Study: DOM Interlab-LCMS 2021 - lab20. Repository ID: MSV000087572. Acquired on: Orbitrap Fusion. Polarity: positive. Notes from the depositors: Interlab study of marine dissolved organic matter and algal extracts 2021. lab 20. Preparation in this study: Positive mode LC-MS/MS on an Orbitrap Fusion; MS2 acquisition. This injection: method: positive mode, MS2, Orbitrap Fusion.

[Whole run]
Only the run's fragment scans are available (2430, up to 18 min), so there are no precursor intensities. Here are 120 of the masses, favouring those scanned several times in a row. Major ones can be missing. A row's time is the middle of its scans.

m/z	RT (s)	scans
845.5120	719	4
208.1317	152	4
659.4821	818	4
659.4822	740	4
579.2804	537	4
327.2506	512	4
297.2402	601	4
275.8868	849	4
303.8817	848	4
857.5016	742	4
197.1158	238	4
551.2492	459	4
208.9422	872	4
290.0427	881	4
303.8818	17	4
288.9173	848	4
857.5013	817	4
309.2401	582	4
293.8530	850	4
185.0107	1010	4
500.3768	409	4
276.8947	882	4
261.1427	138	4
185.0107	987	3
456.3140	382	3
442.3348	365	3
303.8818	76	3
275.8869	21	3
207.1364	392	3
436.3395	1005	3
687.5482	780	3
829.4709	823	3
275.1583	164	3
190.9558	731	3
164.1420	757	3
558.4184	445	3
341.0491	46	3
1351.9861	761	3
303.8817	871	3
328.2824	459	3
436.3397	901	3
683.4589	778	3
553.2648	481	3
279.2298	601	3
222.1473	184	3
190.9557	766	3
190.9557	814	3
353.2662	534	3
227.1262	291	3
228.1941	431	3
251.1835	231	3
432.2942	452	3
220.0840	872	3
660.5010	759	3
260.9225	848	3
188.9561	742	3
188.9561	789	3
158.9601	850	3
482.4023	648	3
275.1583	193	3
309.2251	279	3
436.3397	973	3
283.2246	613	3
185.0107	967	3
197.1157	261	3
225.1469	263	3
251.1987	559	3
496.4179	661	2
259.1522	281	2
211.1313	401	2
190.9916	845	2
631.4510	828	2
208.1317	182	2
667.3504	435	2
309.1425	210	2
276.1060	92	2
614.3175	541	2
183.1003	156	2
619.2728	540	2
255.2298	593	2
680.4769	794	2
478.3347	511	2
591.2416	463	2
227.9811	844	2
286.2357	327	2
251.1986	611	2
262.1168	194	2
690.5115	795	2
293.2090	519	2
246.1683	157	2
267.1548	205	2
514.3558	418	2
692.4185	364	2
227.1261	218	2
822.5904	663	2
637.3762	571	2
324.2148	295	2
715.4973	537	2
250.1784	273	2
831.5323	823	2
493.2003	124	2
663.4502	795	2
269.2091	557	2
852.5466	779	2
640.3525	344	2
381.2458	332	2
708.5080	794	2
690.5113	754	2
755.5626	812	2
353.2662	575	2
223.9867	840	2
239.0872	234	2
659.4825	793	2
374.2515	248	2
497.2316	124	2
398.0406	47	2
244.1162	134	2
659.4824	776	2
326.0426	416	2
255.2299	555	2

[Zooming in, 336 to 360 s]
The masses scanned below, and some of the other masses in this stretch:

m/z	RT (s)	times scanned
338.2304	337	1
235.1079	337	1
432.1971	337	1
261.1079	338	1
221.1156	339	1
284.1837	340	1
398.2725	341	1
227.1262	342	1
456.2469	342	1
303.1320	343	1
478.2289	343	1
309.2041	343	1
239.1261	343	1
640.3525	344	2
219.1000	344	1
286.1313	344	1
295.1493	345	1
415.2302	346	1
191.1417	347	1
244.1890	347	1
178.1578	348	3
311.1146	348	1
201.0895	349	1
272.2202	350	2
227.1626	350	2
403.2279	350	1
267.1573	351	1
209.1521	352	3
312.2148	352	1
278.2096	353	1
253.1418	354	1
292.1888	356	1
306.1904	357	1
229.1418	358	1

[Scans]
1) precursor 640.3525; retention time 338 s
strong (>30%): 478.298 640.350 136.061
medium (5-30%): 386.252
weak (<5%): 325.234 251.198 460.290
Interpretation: Tentative composition C30H50N5O10+.
Fragment ions:
640.350 C30H50N5O10+ precursor
478.298 C24H40N5O5+
386.252 C21H32N5O2+
325.234 C19H33O4+
136.061 C5H6N5+

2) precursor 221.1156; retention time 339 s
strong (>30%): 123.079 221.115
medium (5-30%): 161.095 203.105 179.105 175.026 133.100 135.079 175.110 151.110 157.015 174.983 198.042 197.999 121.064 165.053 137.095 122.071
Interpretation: Ion formula C13H17O3+; adduct and structure open.
Fragment ions:
221.115 C13H17O3+ precursor
203.105 C13H15O2+
179.105 C11H15O2+
175.110 C12H15O+
165.053 C9H9O3+
161.095 C11H13O+
151.110 C10H15O+
137.095 C9H13O+
135.079 C9H11O+
133.100 C10H13+
123.079 C8H11O+
121.064 C8H9O+

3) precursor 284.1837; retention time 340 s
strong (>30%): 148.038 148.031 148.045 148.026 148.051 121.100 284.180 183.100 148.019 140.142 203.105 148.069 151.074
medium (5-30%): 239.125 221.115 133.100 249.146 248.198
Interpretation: Tentative composition C15H26NO4+.
Fragment ions:
284.180 C15H26NO4+ precursor
249.146 C15H21O3+
239.125 C13H19O4+
221.115 C13H17O3+
203.105 C13H15O2+
183.100 C10H15O3+
151.074 C9H11O2+
148.051 C9H8O2+•
148.038 C8H6NO2+
140.142 C9H18N+
133.100 C10H13+
121.100 C9H13+

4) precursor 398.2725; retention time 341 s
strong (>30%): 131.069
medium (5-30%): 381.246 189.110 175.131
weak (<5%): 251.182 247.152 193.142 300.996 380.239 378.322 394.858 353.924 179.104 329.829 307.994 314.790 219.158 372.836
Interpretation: Ion C18H40NO8+, likely [M+NH4]+ of C18H36O8; structure open. Likely class: Organooxygen compounds.
Ranked candidates for C18H36O8 [M+NH4]+:
CC(O)COC(C)COC(C)COC(C)COC(C)COC(C)C(=O)O (in silico) 0.14
CC(O)COC(C)COC(C)COC(C)C(=O)OC(C)COC(C)CO 0.05
other 0.81
Fragment ions:
381.246 C18H37O8+
189.110 C9H17O4+
175.131 C9H19O3+
131.069 C6H11O3+

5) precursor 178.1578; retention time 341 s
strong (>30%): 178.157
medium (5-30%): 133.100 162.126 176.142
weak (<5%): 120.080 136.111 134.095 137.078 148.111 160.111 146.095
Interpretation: Ion formula C12H20N+; adduct and structure open.
Fragment ions:
178.157 C12H20N+ precursor
162.126 C11H16N+
148.111 C10H14N+
136.111 C9H14N+
134.095 C9H12N+
133.100 C10H13+
120.080 C8H10N+

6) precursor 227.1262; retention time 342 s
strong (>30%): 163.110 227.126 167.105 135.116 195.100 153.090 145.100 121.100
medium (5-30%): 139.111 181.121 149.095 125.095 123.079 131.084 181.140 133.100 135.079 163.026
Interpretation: Ion C12H19O4+, likely [M+H]+ of C12H18O4; structure open.
Fragment ions:
227.126 C12H19O4+ precursor
195.100 C11H15O3+
181.121 C11H17O2+
167.105 C10H15O2+
163.110 C11H15O+
153.090 C9H13O2+
149.095 C10H13O+
145.100 C11H13+
139.111 C9H15O+
135.116 C10H15+
135.079 C9H11O+
133.100 C10H13+
131.084 C10H11+
125.095 C8H13O+
123.079 C8H11O+
121.100 C9H13+

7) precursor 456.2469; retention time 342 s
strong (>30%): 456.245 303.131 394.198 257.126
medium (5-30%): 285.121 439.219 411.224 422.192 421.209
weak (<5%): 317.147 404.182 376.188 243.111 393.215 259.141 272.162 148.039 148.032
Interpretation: Ion formula C25H34N3O5+; adduct and structure open.
Fragment ions:
456.245 C25H34N3O5+ precursor
439.219 C25H31N2O5+
421.209 C25H29N2O4+
411.224 C24H31N2O4+
394.198 C24H28NO4+
376.188 C24H26NO3+
317.147 C17H21N2O4+
303.131 C16H19N2O4+
285.121 C16H17N2O3+
257.126 C15H17N2O2+
243.111 C14H15N2O2+

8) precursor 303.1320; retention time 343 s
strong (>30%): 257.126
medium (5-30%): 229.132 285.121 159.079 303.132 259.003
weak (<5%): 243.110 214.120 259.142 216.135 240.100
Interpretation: Ion formula C16H19N2O4+; adduct and structure open.
Fragment ions:
303.132 C16H19N2O4+ precursor
285.121 C16H17N2O3+
257.126 C15H17N2O2+
243.110 C14H15N2O2+
229.132 C14H17N2O+
159.079 C11H11O+

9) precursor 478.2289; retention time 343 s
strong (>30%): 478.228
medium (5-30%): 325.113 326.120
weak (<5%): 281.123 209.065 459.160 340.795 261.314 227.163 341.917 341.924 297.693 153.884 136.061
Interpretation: Ion formula C25H33N3NaO5+; adduct and structure open. This ion alone may not settle the call.
Fragment ions:
478.228 C25H33N3NaO5+ precursor
326.120 C16H19N2NaO4+•
325.113 C16H18N2NaO4+
281.123 C15H18N2NaO2+
227.163 C13H23O3+

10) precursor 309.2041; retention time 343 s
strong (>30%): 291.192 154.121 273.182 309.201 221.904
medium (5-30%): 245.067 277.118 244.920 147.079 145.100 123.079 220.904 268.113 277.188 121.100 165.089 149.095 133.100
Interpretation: Ion formula C18H29O4+; adduct and structure open.
Fragment ions:
309.201 C18H29O4+ precursor
291.192 C18H27O3+
273.182 C18H25O2+
165.089 C10H13O2+
149.095 C10H13O+
147.079 C10H11O+
145.100 C11H13+
133.100 C10H13+
123.079 C8H11O+
121.100 C9H13+

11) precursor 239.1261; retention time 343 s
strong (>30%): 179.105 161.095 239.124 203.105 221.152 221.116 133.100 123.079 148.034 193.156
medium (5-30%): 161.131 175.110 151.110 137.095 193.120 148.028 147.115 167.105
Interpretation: Ion formula C13H19O4+; adduct and structure open.
Fragment ions:
239.124 C13H19O4+ precursor
221.116 C13H17O3+
203.105 C13H15O2+
193.120 C12H17O2+
179.105 C11H15O2+
175.110 C12H15O+
167.105 C10H15O2+
161.131 C12H17+
161.095 C11H13O+
151.110 C10H15O+
147.115 C11H15+
137.095 C9H13O+
133.100 C10H13+
123.079 C8H11O+

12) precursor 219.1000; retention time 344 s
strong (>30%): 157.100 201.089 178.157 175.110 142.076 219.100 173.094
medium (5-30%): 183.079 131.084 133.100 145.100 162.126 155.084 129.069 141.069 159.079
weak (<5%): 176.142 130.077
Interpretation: Ion formula C13H15O3+; adduct and structure open.
Fragment ions:
219.100 C13H15O3+ precursor
201.089 C13H13O2+
183.079 C13H11O+
175.110 C12H15O+
173.094 C12H13O+
159.079 C11H11O+
157.100 C12H13+
155.084 C12H11+
145.100 C11H13+
142.076 C11H10+•
141.069 C11H9+
133.100 C10H13+
131.084 C10H11+
129.069 C10H9+

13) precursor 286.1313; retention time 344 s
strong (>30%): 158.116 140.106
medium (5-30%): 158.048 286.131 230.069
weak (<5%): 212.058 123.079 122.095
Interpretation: Fragments with one fitting formula: 158.116 C8H16NO2+, 140.106 C8H14NO+.

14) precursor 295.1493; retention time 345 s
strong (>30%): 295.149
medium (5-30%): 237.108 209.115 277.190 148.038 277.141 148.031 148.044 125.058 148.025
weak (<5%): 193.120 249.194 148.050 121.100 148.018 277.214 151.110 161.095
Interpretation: Ion formula C14H24NaO5+; adduct and structure open. This ion alone may not settle the call.
Fragment ions:
295.149 C14H24NaO5+ precursor
237.108 C11H18NaO4+
209.115 C12H17O3+
193.120 C12H17O2+
161.095 C11H13O+
151.110 C10H15O+
148.050 C9H8O2+•
125.058 C7H9O2+
121.100 C9H13+

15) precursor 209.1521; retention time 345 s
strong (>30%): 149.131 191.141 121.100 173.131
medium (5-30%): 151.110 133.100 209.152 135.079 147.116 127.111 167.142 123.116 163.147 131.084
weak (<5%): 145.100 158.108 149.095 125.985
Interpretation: Ion formula C13H21O2+; adduct and structure open.
Fragment ions:
209.152 C13H21O2+ precursor
191.141 C13H19O+
173.131 C13H17+
167.142 C11H19O+
163.147 C12H19+
151.110 C10H15O+
149.131 C11H17+
147.116 C11H15+
145.100 C11H13+
135.079 C9H11O+
133.100 C10H13+
131.084 C10H11+
127.111 C8H15O+
123.116 C9H15+
121.100 C9H13+

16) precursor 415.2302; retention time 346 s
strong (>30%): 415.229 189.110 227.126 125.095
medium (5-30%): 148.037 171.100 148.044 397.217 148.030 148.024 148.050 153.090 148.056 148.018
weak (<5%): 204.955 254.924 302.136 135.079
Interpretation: Formula candidates: C21H35O8+ 0.78. The first would be C21H34O8 as [M+H]+. Assuming C21H35O8+: peaks explained: 227.126 C12H19O4+, 189.110 C9H17O4+, 171.100 C9H15O3+, 153.090 C9H13O2+, 135.079 C9H11O+, 125.095 C8H13O+.

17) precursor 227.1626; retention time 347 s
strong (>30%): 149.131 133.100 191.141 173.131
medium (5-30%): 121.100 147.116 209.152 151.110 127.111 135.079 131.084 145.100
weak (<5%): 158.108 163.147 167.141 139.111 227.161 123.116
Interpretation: Ion formula C13H23O3+; adduct and structure open.
Fragment ions:
227.161 C13H23O3+ precursor
209.152 C13H21O2+
191.141 C13H19O+
173.131 C13H17+
163.147 C12H19+
151.110 C10H15O+
149.131 C11H17+
147.116 C11H15+
145.100 C11H13+
133.100 C10H13+
131.084 C10H11+
127.111 C8H15O+
121.100 C9H13+

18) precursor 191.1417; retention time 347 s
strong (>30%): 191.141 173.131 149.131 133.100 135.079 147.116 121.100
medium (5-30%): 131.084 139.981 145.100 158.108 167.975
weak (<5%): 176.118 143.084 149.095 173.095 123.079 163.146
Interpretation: Ion formula C13H19O+; adduct and structure open.
Fragment ions:
191.141 C13H19O+ precursor
173.131 C13H17+
163.146 C12H19+
158.108 C12H14+•
149.131 C11H17+
149.095 C10H13O+
147.116 C11H15+
145.100 C11H13+
143.084 C11H11+
135.079 C9H11O+
133.100 C10H13+
131.084 C10H11+
123.079 C8H11O+
121.100 C9H13+

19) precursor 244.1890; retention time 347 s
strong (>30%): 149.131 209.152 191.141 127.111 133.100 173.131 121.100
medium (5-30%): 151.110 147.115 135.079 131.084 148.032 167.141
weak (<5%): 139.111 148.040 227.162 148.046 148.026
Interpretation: Ion C13H26NO3+, likely [M+NH4]+ of C13H22O3; structure open.
Fragment ions:
227.162 C13H23O3+
209.152 C13H21O2+
191.141 C13H19O+
173.131 C13H17+
167.141 C11H19O+
151.110 C10H15O+
149.131 C11H17+
147.115 C11H15+
139.111 C9H15O+
133.100 C10H13+
131.084 C10H11+
127.111 C8H15O+
121.100 C9H13+

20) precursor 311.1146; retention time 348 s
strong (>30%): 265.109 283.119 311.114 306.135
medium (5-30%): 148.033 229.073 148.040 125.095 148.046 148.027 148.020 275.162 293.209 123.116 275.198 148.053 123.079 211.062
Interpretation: Losses from the precursor: CO to 283.119, CH2O2 to 265.109. Fragments with one fitting formula: 125.095 C8H13O+, 123.116 C9H15+, 123.079 C8H11O+.

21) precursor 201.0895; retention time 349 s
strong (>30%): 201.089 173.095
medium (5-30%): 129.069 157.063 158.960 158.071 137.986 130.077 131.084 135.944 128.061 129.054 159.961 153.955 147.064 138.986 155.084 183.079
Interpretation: Ion formula C13H13O2+; adduct and structure open.
Fragment ions:
201.089 C13H13O2+ precursor
183.079 C13H11O+
173.095 C12H13O+
158.071 C11H10O+•
157.063 C11H9O+
155.084 C12H11+
131.084 C10H11+
130.077 C10H10+•
129.069 C10H9+
128.061 C10H8+•

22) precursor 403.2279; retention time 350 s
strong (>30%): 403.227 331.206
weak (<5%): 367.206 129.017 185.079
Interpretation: Tentative composition C18H36NaO8+. Likely class: Carboxylic acids and derivatives.
Fragment ions:
403.227 C18H36NaO8+ precursor
331.206 C15H32NaO6+

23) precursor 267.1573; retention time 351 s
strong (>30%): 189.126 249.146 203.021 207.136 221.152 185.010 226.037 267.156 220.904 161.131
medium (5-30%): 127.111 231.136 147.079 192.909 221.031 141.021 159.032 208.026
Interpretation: Ion formula C15H23O4+; adduct and structure open.
Ranked candidates for C15H22O4 [M+H]+:
CC1=COC2OC3(C)CCC4C(C)CCC1C24OO3 0.41
other 0.59
Fragment ions:
267.156 C15H23O4+ precursor
249.146 C15H21O3+
231.136 C15H19O2+
221.152 C14H21O2+
207.136 C13H19O2+
189.126 C13H17O+
161.131 C12H17+
147.079 C10H11O+
127.111 C8H15O+

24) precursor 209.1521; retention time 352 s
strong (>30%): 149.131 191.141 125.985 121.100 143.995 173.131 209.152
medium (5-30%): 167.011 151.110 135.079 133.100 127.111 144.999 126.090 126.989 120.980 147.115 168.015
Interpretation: Ion C13H21O2+, likely [M+H]+ of C13H20O2; structure open.
Ranked candidates for C13H20O2 [M+H]+:
CC(=O)C=CC12OC1(C)CCCC2(C)C 0.31
2,2,6,7-Tetramethyl-10-oxatricyclo[4.3.0.1(1,7)]decan-5-one, CC1(C)CCC(=O)C2(C)C3(C)CCC12O3 0.04
CC1=CC(=O)CC(C)(C)C1=CCC(C)O 0.04
other 0.61
Fragment ions:
209.152 C13H21O2+ precursor
191.141 C13H19O+
173.131 C13H17+
151.110 C10H15O+
149.131 C11H17+
147.115 C11H15+
135.079 C9H11O+
133.100 C10H13+
127.111 C8H15O+
121.100 C9H13+

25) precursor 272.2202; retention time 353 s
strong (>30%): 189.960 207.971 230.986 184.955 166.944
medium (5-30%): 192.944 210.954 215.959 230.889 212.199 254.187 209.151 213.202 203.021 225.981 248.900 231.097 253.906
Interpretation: Ion formula C15H30NO3+; adduct and structure open. This scan alone may not settle the call. Some main peaks are unassigned, so the spectrum may be mixed.

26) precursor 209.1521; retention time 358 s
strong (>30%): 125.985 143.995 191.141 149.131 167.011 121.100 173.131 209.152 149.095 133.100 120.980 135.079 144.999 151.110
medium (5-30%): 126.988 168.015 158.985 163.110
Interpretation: Ion formula C13H21O2+; adduct and structure open.
Ranked candidates for C13H20O2 [M+H]+:
CC(=O)C=CC12OC1(C)CCCC2(C)C 0.31
CC1CC=C2C(C)(C)CC(=O)CC2(C)O1 0.10
hydroxy-beta-ionone, CC(=O)C=CC1=C(C)CC(O)CC1(C)C 0.07
CC1=CC(=O)CC(C)(C)C1=CCC(C)O 0.04
other 0.48
Fragment ions:
209.152 C13H21O2+ precursor
191.141 C13H19O+
173.131 C13H17+
163.110 C11H15O+
151.110 C10H15O+
149.131 C11H17+
149.095 C10H13O+
135.079 C9H11O+
133.100 C10H13+
121.100 C9H13+

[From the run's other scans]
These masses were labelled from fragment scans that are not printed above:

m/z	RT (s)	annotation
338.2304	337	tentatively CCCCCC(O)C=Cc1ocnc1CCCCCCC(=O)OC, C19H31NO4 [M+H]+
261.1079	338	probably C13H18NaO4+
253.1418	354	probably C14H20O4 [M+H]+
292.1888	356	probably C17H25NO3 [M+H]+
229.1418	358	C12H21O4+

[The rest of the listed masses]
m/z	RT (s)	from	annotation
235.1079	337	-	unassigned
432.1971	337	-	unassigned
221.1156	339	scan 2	C13H17O3+
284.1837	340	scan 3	tentatively C15H26NO4+
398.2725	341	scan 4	probably C18H36O8 [M+NH4]+
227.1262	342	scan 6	probably C12H18O4 [M+H]+
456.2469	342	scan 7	C25H34N3O5+
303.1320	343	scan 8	C16H19N2O4+
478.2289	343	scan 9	probably C25H33N3NaO5+
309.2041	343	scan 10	C18H29O4+
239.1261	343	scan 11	C13H19O4+
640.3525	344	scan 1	tentatively C30H50N5O10+
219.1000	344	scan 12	C13H15O3+
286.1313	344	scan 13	unassigned
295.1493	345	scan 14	probably C14H24NaO5+
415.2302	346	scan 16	unassigned
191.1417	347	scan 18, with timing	probably [M+H-2H2O]+ of the molecule that gives 244.1890 (C13H22O3)
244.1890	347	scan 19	probably C13H22O3 [M+NH4]+
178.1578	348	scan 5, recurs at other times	C12H20N+ (perhaps background, or a peak's tail)
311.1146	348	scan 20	unassigned
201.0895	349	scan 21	C13H13O2+
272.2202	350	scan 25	probably C15H30NO3+ (the spectrum may be mixed)
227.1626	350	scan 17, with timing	probably [M+H]+ of the molecule that gives 244.1890 (C13H22O3)
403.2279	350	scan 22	tentatively C18H36NaO8+
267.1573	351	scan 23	C15H23O4+
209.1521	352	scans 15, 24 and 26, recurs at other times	probably C13H20O2 [M+H]+ (perhaps background, or a peak's tail)
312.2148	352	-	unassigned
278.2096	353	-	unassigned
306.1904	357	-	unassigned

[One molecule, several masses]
- At 347 s, 3 masses probably come from one molecule, C13H22O3: 244.1890 [M+NH4]+, 227.1626 [M+H]+ and 191.1417 [M+H-2H2O]+.